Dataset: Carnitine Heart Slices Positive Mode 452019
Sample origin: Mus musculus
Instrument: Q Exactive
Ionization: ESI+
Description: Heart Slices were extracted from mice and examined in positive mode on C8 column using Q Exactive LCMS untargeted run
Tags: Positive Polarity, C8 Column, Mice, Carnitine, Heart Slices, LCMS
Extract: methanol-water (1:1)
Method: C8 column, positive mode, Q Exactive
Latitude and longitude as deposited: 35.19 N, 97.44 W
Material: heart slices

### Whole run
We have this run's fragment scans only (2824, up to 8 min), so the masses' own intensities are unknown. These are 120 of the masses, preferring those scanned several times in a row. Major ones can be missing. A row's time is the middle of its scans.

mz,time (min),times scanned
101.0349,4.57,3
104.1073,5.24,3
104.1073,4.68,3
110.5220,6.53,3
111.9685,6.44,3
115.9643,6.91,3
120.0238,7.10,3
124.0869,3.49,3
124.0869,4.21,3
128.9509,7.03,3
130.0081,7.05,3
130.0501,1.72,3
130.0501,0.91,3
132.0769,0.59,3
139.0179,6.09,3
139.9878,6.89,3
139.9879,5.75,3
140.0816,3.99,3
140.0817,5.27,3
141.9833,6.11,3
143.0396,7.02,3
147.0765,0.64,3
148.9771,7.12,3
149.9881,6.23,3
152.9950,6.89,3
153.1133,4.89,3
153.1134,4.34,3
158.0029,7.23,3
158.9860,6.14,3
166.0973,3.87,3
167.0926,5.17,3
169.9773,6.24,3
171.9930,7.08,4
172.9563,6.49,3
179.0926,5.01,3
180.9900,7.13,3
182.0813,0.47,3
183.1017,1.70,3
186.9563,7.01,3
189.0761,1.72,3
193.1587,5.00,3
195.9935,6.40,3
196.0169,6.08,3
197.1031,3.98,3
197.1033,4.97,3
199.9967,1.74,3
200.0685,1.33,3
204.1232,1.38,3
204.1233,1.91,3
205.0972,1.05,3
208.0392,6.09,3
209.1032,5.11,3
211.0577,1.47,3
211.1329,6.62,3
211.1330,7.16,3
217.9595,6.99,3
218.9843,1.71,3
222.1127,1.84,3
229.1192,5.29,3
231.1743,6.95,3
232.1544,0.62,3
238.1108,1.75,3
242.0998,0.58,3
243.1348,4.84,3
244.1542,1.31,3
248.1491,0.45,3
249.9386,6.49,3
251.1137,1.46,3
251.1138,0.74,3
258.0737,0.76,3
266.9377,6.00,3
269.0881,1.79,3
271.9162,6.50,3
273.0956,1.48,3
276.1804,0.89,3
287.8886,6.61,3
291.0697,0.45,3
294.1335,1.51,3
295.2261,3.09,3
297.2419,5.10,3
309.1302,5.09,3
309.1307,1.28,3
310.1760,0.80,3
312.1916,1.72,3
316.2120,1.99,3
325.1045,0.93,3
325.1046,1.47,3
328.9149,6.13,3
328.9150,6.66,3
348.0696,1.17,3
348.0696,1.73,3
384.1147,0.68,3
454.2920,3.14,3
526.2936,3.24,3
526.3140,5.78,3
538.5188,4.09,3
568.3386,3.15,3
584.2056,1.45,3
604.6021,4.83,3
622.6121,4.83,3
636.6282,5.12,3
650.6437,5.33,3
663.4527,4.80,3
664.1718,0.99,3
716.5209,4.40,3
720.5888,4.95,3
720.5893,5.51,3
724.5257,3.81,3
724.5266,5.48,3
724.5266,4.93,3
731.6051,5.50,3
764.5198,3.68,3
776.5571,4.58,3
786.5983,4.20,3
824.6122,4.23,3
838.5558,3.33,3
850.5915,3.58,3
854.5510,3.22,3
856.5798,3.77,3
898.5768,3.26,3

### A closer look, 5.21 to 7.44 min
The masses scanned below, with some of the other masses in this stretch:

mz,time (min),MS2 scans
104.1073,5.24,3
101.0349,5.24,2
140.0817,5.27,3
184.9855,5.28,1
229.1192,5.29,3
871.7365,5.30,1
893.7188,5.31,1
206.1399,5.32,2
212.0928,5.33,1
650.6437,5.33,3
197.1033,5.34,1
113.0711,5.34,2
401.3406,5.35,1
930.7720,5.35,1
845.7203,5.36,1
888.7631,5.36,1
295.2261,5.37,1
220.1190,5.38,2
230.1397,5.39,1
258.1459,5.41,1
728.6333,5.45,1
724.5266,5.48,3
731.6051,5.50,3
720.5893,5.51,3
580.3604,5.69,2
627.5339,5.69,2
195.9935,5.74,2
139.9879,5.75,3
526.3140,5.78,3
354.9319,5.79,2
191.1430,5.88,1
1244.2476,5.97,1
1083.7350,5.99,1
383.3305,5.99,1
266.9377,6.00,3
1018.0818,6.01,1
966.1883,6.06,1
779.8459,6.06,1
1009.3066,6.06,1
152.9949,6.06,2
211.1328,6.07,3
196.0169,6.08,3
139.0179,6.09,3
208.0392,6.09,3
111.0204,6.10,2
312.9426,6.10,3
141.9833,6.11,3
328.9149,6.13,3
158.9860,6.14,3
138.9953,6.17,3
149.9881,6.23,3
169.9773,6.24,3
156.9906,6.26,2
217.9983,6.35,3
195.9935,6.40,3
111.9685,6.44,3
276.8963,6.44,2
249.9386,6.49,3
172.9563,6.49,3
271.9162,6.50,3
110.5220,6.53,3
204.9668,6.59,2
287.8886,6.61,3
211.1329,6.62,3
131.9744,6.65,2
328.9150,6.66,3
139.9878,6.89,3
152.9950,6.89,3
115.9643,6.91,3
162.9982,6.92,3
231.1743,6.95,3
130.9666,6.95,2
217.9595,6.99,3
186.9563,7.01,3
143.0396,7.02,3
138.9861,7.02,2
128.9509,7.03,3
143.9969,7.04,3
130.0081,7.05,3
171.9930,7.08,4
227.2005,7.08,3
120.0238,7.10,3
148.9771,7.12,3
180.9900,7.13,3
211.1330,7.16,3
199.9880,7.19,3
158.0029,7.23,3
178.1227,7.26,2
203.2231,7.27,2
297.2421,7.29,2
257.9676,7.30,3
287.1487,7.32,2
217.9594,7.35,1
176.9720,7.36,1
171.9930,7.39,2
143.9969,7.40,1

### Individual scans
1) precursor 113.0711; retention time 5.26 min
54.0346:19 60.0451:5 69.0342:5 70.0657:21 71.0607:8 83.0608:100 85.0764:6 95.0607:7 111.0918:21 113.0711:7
C5H9N2O+; most likely C5H8N2O as [M+H]+. No structure assigned. Confidence 0.75.
Annotated peaks:
54.0346 C3H4N+
60.0451 C2H6NO+
69.0342 C4H5O+
70.0657 C4H8N+
71.0607 C3H7N2+
83.0608 C4H7N2+
85.0764 C4H9N2+
95.0607 C5H7N2+
113.0711 C5H9N2O+ (precursor)

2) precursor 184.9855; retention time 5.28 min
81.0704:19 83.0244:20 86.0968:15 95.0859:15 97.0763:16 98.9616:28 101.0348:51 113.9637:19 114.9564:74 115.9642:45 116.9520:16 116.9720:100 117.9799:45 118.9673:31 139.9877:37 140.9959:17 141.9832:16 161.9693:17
Likely inorganic or metal-containing ion. This scan alone may not settle the call. Confidence 0.78.

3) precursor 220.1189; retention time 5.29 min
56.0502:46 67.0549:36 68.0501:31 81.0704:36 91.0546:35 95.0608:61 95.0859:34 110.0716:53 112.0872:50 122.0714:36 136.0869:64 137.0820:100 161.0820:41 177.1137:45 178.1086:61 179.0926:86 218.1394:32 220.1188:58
Ion formula probably C10H14N5O+. This scan alone may not settle the call. Confidence 0.86.
Annotated peaks:
56.0502 C3H6N+
67.0549 C5H7+
68.0501 C4H6N+
81.0704 C6H9+
91.0546 C7H7+
95.0608 C5H7N2+
95.0859 C7H11+
110.0716 C5H8N3+
112.0872 C5H10N3+
122.0714 C6H8N3+
136.0869 C7H10N3+
137.0820 C6H9N4+
161.0820 C8H9N4+
178.1086 C8H12N5+
179.0926 C8H11N4O+
220.1188 C10H14N5O+ (precursor)

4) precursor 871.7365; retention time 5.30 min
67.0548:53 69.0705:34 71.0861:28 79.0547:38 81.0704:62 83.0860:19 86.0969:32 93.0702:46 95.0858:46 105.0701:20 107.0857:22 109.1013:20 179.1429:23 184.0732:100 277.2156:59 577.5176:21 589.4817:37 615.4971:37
Low-mass fragments fit 109.1013 C8H13+, 107.0857 C8H11+, 105.0701 C8H9+, 95.0858 C7H11+, 93.0702 C7H9+, 86.0969 C5H12N+, 83.0860 C6H11+, 81.0704 C6H9+, 79.0547 C6H7+, 71.0861 C5H11+, 69.0705 C5H9+, 67.0548 C5H7+.

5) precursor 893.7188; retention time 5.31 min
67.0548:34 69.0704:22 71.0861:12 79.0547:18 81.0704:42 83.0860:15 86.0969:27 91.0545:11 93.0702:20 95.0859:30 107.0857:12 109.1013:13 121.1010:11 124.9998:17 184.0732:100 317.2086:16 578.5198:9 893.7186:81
Low-mass fragments fit 121.1010 C9H13+, 109.1013 C8H13+, 107.0857 C8H11+, 95.0859 C7H11+, 93.0702 C7H9+, 91.0545 C7H7+, 86.0969 C5H12N+, 83.0860 C6H11+, 81.0704 C6H9+, 79.0547 C6H7+, 71.0861 C5H11+, 69.0704 C5H9+, 67.0548 C5H7+.

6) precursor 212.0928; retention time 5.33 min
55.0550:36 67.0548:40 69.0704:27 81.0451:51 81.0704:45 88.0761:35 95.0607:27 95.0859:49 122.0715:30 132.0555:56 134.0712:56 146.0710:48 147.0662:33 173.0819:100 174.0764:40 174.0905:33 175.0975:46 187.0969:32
Ranked ion formulas (unconfirmed): C11H10N5+, score 0.67. The first would be C11H9N5 as [M+H]+. Under C11H10N5+: fragment formulas: 173.0819 C9H9N4+, 147.0662 C7H7N4+, 146.0710 C8H8N3+, 134.0712 C7H8N3+, 132.0555 C7H6N3+, 95.0607 C5H7N2+, 81.0451 C4H5N2+, 67.0548 C5H7+.

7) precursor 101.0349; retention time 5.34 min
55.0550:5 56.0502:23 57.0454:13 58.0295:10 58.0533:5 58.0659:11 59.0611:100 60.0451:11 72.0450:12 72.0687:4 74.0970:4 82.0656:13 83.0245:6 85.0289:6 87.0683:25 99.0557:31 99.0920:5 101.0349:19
C3H5N2O2+; most likely C3H4N2O2 as [M+H]+. No structure assigned. Some main peaks are unassigned, so the spectrum may be mixed.

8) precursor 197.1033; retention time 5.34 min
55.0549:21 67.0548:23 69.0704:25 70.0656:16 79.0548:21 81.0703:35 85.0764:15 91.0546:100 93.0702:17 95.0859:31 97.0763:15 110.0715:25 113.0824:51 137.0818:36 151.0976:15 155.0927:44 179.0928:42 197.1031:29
C8H13N4O2+; most likely C8H12N4O2 as [M+H]+. No structure assigned. This scan alone may not settle the call. Confidence 0.84.
Annotated peaks:
55.0549 C4H7+
67.0548 C5H7+
69.0704 C5H9+
70.0656 C4H8N+
79.0548 C6H7+
81.0703 C6H9+
85.0764 C4H9N2+
97.0763 C5H9N2+
110.0715 C5H8N3+
113.0824 C4H9N4+
137.0818 C6H9N4+
151.0976 C7H11N4+
155.0927 C6H11N4O+
179.0928 C8H11N4O+
197.1031 C8H13N4O2+ (precursor)

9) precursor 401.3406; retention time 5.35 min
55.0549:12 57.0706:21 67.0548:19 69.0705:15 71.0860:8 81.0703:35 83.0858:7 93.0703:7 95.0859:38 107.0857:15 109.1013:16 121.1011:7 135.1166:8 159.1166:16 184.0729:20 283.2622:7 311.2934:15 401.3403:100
Low-mass fragments fit 159.1166 C12H15+, 135.1166 C10H15+, 121.1011 C9H13+, 109.1013 C8H13+, 107.0857 C8H11+, 95.0859 C7H11+, 93.0703 C7H9+, 83.0858 C6H11+, 81.0703 C6H9+, 71.0860 C5H11+, 69.0705 C5H9+, 67.0548 C5H7+, 57.0706 C4H9+, 55.0549 C4H7+.

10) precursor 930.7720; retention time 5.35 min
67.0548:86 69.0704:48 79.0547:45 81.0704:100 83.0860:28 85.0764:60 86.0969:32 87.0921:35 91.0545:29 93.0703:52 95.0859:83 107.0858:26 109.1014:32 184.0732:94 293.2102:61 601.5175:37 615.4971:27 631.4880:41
Low-mass fragments fit 109.1014 C8H13+, 107.0858 C8H11+, 95.0859 C7H11+, 93.0703 C7H9+, 91.0545 C7H7+, 87.0921 C4H11N2+, 86.0969 C5H12N+, 85.0764 C4H9N2+, 83.0860 C6H11+, 81.0704 C6H9+, 79.0547 C6H7+, 69.0704 C5H9+, 67.0548 C5H7+. Commonly read as 91.0545 (benzyl or tropylium), though other structures fit.

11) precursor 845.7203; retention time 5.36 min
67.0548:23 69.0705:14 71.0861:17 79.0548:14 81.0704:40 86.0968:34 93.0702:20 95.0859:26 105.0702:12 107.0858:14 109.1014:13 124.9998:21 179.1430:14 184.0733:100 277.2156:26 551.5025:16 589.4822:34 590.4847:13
Low-mass fragments fit 109.1014 C8H13+, 107.0858 C8H11+, 105.0702 C8H9+, 95.0859 C7H11+, 93.0702 C7H9+, 86.0968 C5H12N+, 81.0704 C6H9+, 79.0548 C6H7+, 71.0861 C5H11+, 69.0705 C5H9+, 67.0548 C5H7+.

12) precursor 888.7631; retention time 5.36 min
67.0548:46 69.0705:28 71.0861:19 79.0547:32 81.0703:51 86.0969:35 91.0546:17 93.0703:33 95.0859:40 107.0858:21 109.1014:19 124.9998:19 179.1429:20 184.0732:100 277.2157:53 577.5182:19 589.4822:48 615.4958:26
Low-mass fragments fit 109.1014 C8H13+, 107.0858 C8H11+, 95.0859 C7H11+, 93.0703 C7H9+, 91.0546 C7H7+, 86.0969 C5H12N+, 81.0703 C6H9+, 79.0547 C6H7+, 71.0861 C5H11+, 69.0705 C5H9+, 67.0548 C5H7+. Commonly read as 91.0546 (benzyl or tropylium), though other structures fit.

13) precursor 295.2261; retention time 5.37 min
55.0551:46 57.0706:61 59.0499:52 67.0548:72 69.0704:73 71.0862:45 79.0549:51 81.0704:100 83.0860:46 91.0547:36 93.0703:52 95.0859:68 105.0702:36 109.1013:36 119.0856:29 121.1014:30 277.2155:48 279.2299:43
C18H31O3+; most likely C18H30O3 as [M+H]+. No structure assigned. Confidence 0.78. Class: Fatty Acyls.
Annotated peaks:
55.0551 C4H7+
57.0706 C4H9+
59.0499 C3H7O+
67.0548 C5H7+
69.0704 C5H9+
71.0862 C5H11+
79.0549 C6H7+
81.0704 C6H9+
83.0860 C6H11+
91.0547 C7H7+
93.0703 C7H9+
95.0859 C7H11+
105.0702 C8H9+
109.1013 C8H13+
119.0856 C9H11+
121.1014 C9H13+

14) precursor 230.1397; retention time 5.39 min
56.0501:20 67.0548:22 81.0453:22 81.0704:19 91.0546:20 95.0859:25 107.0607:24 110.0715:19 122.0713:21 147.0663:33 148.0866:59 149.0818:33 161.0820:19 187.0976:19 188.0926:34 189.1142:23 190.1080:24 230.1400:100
Ion formula probably C12H16N5+. This scan alone may not settle the call. Confidence 0.76.
Annotated peaks:
56.0501 C3H6N+
67.0548 C5H7+
81.0453 C4H5N2+
81.0704 C6H9+
91.0546 C7H7+
95.0859 C7H11+
107.0607 C6H7N2+
110.0715 C5H8N3+
122.0713 C6H8N3+
147.0663 C7H7N4+
148.0866 C8H10N3+
149.0818 C7H9N4+
161.0820 C8H9N4+
187.0976 C10H11N4+
188.0926 C9H10N5+
189.1142 C10H13N4+
230.1400 C12H16N5+ (precursor)

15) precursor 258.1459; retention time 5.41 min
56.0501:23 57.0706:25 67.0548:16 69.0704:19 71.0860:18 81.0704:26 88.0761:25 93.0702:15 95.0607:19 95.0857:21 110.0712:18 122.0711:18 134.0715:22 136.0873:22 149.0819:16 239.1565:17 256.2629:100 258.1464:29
Ion formula probably C12H16N7+. Another ion of the same compound would help confirm this. Confidence 0.63.
Annotated peaks:
56.0501 C3H6N+
57.0706 C4H9+
67.0548 C5H7+
69.0704 C5H9+
71.0860 C5H11+
81.0704 C6H9+
93.0702 C7H9+
95.0607 C5H7N2+
95.0857 C7H11+
110.0712 C5H8N3+
122.0711 C6H8N3+
134.0715 C7H8N3+
136.0873 C7H10N3+
149.0819 C7H9N4+
258.1464 C12H16N7+ (precursor)

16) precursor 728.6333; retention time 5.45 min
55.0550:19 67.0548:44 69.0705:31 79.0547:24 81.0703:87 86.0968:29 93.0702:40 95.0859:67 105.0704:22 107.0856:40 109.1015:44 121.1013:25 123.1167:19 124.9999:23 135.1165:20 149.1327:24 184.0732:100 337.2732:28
Low-mass fragments fit 149.1327 C11H17+, 135.1165 C10H15+, 123.1167 C9H15+, 121.1013 C9H13+, 109.1015 C8H13+, 107.0856 C8H11+, 105.0704 C8H9+, 95.0859 C7H11+, 93.0702 C7H9+, 86.0968 C5H12N+, 81.0703 C6H9+, 79.0547 C6H7+, 69.0705 C5H9+, 67.0548 C5H7+, 55.0550 C4H7+.

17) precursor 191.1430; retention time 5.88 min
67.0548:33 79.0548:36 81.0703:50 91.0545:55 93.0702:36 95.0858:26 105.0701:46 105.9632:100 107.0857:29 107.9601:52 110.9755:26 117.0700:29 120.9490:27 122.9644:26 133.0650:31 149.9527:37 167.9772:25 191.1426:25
Ion formula probably C13H19O+. Confidence 0.54.
Annotated peaks:
67.0548 C5H7+
79.0548 C6H7+
81.0703 C6H9+
91.0545 C7H7+
93.0702 C7H9+
95.0858 C7H11+
105.0701 C8H9+
107.0857 C8H11+
117.0700 C9H9+
133.0650 C9H9O+
191.1426 C13H19O+ (precursor)

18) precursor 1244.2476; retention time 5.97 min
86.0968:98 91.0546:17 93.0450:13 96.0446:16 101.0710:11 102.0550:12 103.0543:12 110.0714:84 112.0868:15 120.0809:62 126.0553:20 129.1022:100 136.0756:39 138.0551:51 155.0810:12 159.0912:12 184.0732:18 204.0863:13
Low-mass fragments fit 126.0553 C6H8NO2+, 120.0809 C8H10N+, 112.0868 C5H10N3+, 110.0714 C5H8N3+, 103.0543 C8H7+, 102.0550 C4H8NO2+, 101.0710 C4H9N2O+, 96.0446 C5H6NO+, 93.0450 C5H5N2+, 91.0546 C7H7+, 86.0968 C5H12N+. Commonly read as 120.0809 (phenylalanine immonium), 110.0714 (histidine immonium), 91.0546 (benzyl or tropylium), though other structures fit.

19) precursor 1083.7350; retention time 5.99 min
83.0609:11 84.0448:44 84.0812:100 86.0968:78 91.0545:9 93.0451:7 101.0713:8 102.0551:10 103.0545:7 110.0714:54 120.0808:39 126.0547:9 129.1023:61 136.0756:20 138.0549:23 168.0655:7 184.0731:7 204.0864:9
Low-mass fragments fit 120.0808 C8H10N+, 110.0714 C5H8N3+, 103.0545 C8H7+, 102.0551 C4H8NO2+, 101.0713 C4H9N2O+, 93.0451 C5H5N2+, 91.0545 C7H7+, 86.0968 C5H12N+, 84.0812 C5H10N+, 84.0448 C4H6NO+, 83.0609 C4H7N2+. Commonly read as 120.0808 (phenylalanine immonium), 110.0714 (histidine immonium), 84.0812 (lysine or pipecolate immonium), though other structures fit.

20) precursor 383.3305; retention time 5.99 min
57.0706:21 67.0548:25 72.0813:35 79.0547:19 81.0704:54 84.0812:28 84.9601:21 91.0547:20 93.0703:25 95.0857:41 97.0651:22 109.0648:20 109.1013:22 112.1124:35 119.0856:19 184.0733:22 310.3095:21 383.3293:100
Low-mass fragments fit 119.0856 C9H11+, 112.1124 C7H14N+, 109.1013 C8H13+, 97.0651 C6H9O+, 95.0857 C7H11+, 93.0703 C7H9+, 91.0547 C7H7+, 84.0812 C5H10N+, 81.0704 C6H9+, 79.0547 C6H7+, 72.0813 C4H10N+, 67.0548 C5H7+, 57.0706 C4H9+. Commonly read as 91.0547 (benzyl or tropylium), 84.0812 (lysine or pipecolate immonium), though other structures fit.

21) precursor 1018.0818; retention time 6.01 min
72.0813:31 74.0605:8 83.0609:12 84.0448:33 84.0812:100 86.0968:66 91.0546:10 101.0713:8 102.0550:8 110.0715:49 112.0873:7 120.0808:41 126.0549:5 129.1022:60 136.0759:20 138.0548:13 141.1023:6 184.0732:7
Low-mass fragments fit 120.0808 C8H10N+, 112.0873 C5H10N3+, 110.0715 C5H8N3+, 102.0550 C4H8NO2+, 101.0713 C4H9N2O+, 91.0546 C7H7+, 86.0968 C5H12N+, 84.0812 C5H10N+, 84.0448 C4H6NO+, 83.0609 C4H7N2+, 74.0605 C3H8NO+, 72.0813 C4H10N+. Commonly read as 120.0808 (phenylalanine immonium), 110.0715 (histidine immonium), 84.0812 (lysine or pipecolate immonium), though other structures fit.

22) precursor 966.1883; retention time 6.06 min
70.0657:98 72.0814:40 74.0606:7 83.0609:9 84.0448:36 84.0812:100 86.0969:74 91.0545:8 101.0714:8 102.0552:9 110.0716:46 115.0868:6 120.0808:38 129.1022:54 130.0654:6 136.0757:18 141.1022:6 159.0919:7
Low-mass fragments fit 159.0919 C10H11N2+, 130.0654 C9H8N+, 120.0808 C8H10N+, 115.0868 C5H11N2O+, 110.0716 C5H8N3+, 102.0552 C4H8NO2+, 101.0714 C4H9N2O+, 91.0545 C7H7+, 86.0969 C5H12N+, 84.0812 C5H10N+, 84.0448 C4H6NO+, 83.0609 C4H7N2+, 74.0606 C3H8NO+, 72.0814 C4H10N+, 70.0657 C4H8N+. Commonly read as 120.0808 (phenylalanine immonium), 110.0716 (histidine immonium), 84.0812 (lysine or pipecolate immonium), though other structures fit.

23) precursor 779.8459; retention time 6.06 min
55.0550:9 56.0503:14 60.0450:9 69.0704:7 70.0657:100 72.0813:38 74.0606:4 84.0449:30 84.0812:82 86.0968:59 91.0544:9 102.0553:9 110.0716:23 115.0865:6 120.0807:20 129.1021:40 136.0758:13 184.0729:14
Low-mass fragments fit 120.0807 C8H10N+, 115.0865 C5H11N2O+, 110.0716 C5H8N3+, 102.0553 C4H8NO2+, 91.0544 C7H7+, 86.0968 C5H12N+, 84.0812 C5H10N+, 84.0449 C4H6NO+, 72.0813 C4H10N+, 70.0657 C4H8N+, 69.0704 C5H9+, 60.0450 C2H6NO+, 56.0503 C3H6N+, 55.0550 C4H7+. Commonly read as 120.0807 (phenylalanine immonium), 110.0716 (histidine immonium), 84.0812 (lysine or pipecolate immonium), though other structures fit.

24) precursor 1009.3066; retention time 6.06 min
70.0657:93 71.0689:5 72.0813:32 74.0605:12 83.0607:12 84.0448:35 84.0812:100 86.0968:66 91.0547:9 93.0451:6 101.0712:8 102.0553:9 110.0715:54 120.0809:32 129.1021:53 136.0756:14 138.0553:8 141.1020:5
Low-mass fragments fit 138.0553 C7H8NO2+, 120.0809 C8H10N+, 110.0715 C5H8N3+, 102.0553 C4H8NO2+, 101.0712 C4H9N2O+, 93.0451 C5H5N2+, 91.0547 C7H7+, 86.0968 C5H12N+, 84.0812 C5H10N+, 84.0448 C4H6NO+, 83.0607 C4H7N2+, 74.0605 C3H8NO+, 72.0813 C4H10N+, 70.0657 C4H8N+. Commonly read as 120.0809 (phenylalanine immonium), 110.0715 (histidine immonium), 84.0812 (lysine or pipecolate immonium), though other structures fit.

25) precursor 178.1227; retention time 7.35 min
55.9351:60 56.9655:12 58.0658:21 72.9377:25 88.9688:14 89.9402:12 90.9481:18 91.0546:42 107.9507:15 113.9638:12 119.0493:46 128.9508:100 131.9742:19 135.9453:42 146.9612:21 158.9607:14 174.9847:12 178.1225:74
Ion formula probably C11H16NO+. This spectrum alone may not be enough to confirm it. Some main peaks are unassigned, so the spectrum may be mixed.

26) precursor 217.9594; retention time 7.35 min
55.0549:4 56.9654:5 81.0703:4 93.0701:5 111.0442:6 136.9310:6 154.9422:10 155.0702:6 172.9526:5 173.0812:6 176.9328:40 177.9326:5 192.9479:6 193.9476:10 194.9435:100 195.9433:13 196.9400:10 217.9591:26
Likely inorganic or metal-containing ion. Confidence 0.80.

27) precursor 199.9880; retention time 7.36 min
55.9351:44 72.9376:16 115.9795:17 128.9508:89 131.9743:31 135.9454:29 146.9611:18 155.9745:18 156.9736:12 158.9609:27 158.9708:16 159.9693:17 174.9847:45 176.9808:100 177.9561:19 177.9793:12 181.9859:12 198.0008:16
Likely inorganic or metal-containing ion. Confidence 0.80.

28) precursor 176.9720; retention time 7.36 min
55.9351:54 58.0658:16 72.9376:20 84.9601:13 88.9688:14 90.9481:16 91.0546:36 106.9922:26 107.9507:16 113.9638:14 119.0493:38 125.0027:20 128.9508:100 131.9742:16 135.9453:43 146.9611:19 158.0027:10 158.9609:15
Likely inorganic or metal-containing ion. Confidence 0.80.

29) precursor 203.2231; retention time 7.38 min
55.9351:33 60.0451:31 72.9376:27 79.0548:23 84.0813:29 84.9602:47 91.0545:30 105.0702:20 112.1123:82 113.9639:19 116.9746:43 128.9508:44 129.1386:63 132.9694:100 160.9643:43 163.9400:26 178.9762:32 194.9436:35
The ion is C10H27N4+. This scan alone may not settle the call. Some main peaks are unassigned, so the spectrum may be mixed.

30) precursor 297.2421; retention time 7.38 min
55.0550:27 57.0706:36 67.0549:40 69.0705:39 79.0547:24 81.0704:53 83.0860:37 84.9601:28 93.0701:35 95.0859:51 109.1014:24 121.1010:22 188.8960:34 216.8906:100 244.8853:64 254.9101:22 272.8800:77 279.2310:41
The ion is C18H33O3+. Confidence 0.99.
Annotated peaks:
55.0550 C4H7+
57.0706 C4H9+
67.0549 C5H7+
69.0705 C5H9+
79.0547 C6H7+
81.0704 C6H9+
83.0860 C6H11+
93.0701 C7H9+
95.0859 C7H11+
109.1014 C8H13+
121.1010 C9H13+

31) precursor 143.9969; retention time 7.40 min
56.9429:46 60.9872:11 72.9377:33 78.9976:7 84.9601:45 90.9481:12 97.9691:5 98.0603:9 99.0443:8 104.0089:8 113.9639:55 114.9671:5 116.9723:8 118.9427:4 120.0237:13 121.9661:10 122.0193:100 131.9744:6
Likely inorganic or metal-containing ion. This scan alone may not settle the call. Confidence 0.78.

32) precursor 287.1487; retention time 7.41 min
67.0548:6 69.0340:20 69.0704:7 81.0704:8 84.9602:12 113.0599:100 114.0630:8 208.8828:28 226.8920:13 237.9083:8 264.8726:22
[M+H]+ of C14H22O6; best candidate, uncertain: C=C(C)C(=O)OCCOCCOCCOC(=O)C(=C)C. Confidence 0.54.
Annotated peaks:
67.0548 C5H7+
69.0340 C4H5O+
69.0704 C5H9+
81.0704 C6H9+
113.0599 C6H9O2+
Ranked candidates for C14H22O6 [M+H]+:
C=C(C)C(=O)OCCOCCOCCOC(=O)C(=C)C (0.54)
other (0.46)

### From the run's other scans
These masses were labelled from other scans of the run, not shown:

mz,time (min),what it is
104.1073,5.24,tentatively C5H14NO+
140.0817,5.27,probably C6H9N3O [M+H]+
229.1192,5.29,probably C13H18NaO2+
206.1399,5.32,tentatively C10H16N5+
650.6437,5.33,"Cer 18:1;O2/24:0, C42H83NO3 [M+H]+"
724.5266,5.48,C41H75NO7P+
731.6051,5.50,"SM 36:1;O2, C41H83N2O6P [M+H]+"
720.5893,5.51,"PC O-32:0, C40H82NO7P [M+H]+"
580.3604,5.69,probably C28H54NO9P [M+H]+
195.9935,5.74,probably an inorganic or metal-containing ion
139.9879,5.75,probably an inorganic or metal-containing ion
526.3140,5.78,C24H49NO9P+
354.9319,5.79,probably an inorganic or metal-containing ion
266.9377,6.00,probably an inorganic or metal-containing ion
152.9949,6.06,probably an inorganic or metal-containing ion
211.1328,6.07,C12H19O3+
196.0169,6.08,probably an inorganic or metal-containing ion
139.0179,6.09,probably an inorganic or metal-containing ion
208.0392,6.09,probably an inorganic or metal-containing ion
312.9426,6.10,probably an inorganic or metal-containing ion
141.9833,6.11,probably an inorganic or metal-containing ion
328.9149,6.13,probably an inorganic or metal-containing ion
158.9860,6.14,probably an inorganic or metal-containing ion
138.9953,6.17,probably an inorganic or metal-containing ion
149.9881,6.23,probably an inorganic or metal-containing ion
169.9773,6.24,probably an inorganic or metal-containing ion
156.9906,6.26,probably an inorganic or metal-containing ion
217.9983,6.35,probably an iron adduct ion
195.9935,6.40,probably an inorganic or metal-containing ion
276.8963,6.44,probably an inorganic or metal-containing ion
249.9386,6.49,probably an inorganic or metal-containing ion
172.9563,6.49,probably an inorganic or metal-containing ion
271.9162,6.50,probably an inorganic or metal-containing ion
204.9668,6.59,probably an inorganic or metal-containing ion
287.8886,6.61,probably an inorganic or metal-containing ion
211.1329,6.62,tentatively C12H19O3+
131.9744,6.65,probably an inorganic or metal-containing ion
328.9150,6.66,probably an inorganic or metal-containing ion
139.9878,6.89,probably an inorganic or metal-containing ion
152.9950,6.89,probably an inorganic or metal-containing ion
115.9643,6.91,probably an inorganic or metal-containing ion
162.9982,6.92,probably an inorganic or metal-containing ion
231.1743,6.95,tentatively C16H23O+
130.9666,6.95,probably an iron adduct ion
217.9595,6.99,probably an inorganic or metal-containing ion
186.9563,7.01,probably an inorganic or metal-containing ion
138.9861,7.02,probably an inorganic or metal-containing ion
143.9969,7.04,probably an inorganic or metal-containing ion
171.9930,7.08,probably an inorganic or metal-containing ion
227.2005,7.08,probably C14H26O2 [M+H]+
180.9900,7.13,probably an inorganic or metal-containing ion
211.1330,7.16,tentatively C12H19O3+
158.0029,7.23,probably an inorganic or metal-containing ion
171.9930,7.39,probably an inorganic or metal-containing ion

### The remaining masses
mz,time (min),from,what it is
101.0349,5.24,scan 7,probably C3H4N2O2 [M+H]+ (the spectrum may be mixed)
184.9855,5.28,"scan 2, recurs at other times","probably an inorganic or metal-containing ion (perhaps background, or a peak's tail)"
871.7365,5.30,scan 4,not assigned
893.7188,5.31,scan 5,not assigned
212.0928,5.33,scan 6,not assigned
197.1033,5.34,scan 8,probably C8H12N4O2 [M+H]+
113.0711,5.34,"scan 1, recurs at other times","probably C5H8N2O [M+H]+ (perhaps background, or a peak's tail)"
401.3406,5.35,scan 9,not assigned
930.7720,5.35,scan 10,not assigned
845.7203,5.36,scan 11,not assigned
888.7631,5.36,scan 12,not assigned
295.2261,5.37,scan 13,probably C18H30O3 [M+H]+
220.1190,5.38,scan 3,tentatively C10H14N5O+
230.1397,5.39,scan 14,tentatively C12H16N5+
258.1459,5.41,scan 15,tentatively C12H16N7+
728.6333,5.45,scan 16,not assigned
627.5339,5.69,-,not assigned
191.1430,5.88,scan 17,tentatively C13H19O+
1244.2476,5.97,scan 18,not assigned
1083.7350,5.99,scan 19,not assigned
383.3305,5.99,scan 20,not assigned
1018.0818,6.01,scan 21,not assigned
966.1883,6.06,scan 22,not assigned
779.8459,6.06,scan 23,not assigned
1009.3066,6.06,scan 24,not assigned
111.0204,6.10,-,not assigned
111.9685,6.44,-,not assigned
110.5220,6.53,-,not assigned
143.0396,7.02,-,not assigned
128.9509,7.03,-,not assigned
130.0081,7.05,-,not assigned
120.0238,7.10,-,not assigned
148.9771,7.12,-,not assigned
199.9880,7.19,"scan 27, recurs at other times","probably an inorganic or metal-containing ion (perhaps background, or a peak's tail)"
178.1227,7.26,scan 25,tentatively C11H16NO+ (the spectrum may be mixed)
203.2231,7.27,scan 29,probably C10H27N4+ (the spectrum may be mixed)
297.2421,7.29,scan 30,C18H33O3+
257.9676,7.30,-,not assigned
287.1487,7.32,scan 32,"tentatively C=C(C)C(=O)OCCOCCOCCOC(=O)C(=C)C, C14H22O6 [M+H]+, usually a lab contaminant"
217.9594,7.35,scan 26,probably an inorganic or metal-containing ion
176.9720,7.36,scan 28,probably an inorganic or metal-containing ion
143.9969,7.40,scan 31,probably an inorganic or metal-containing ion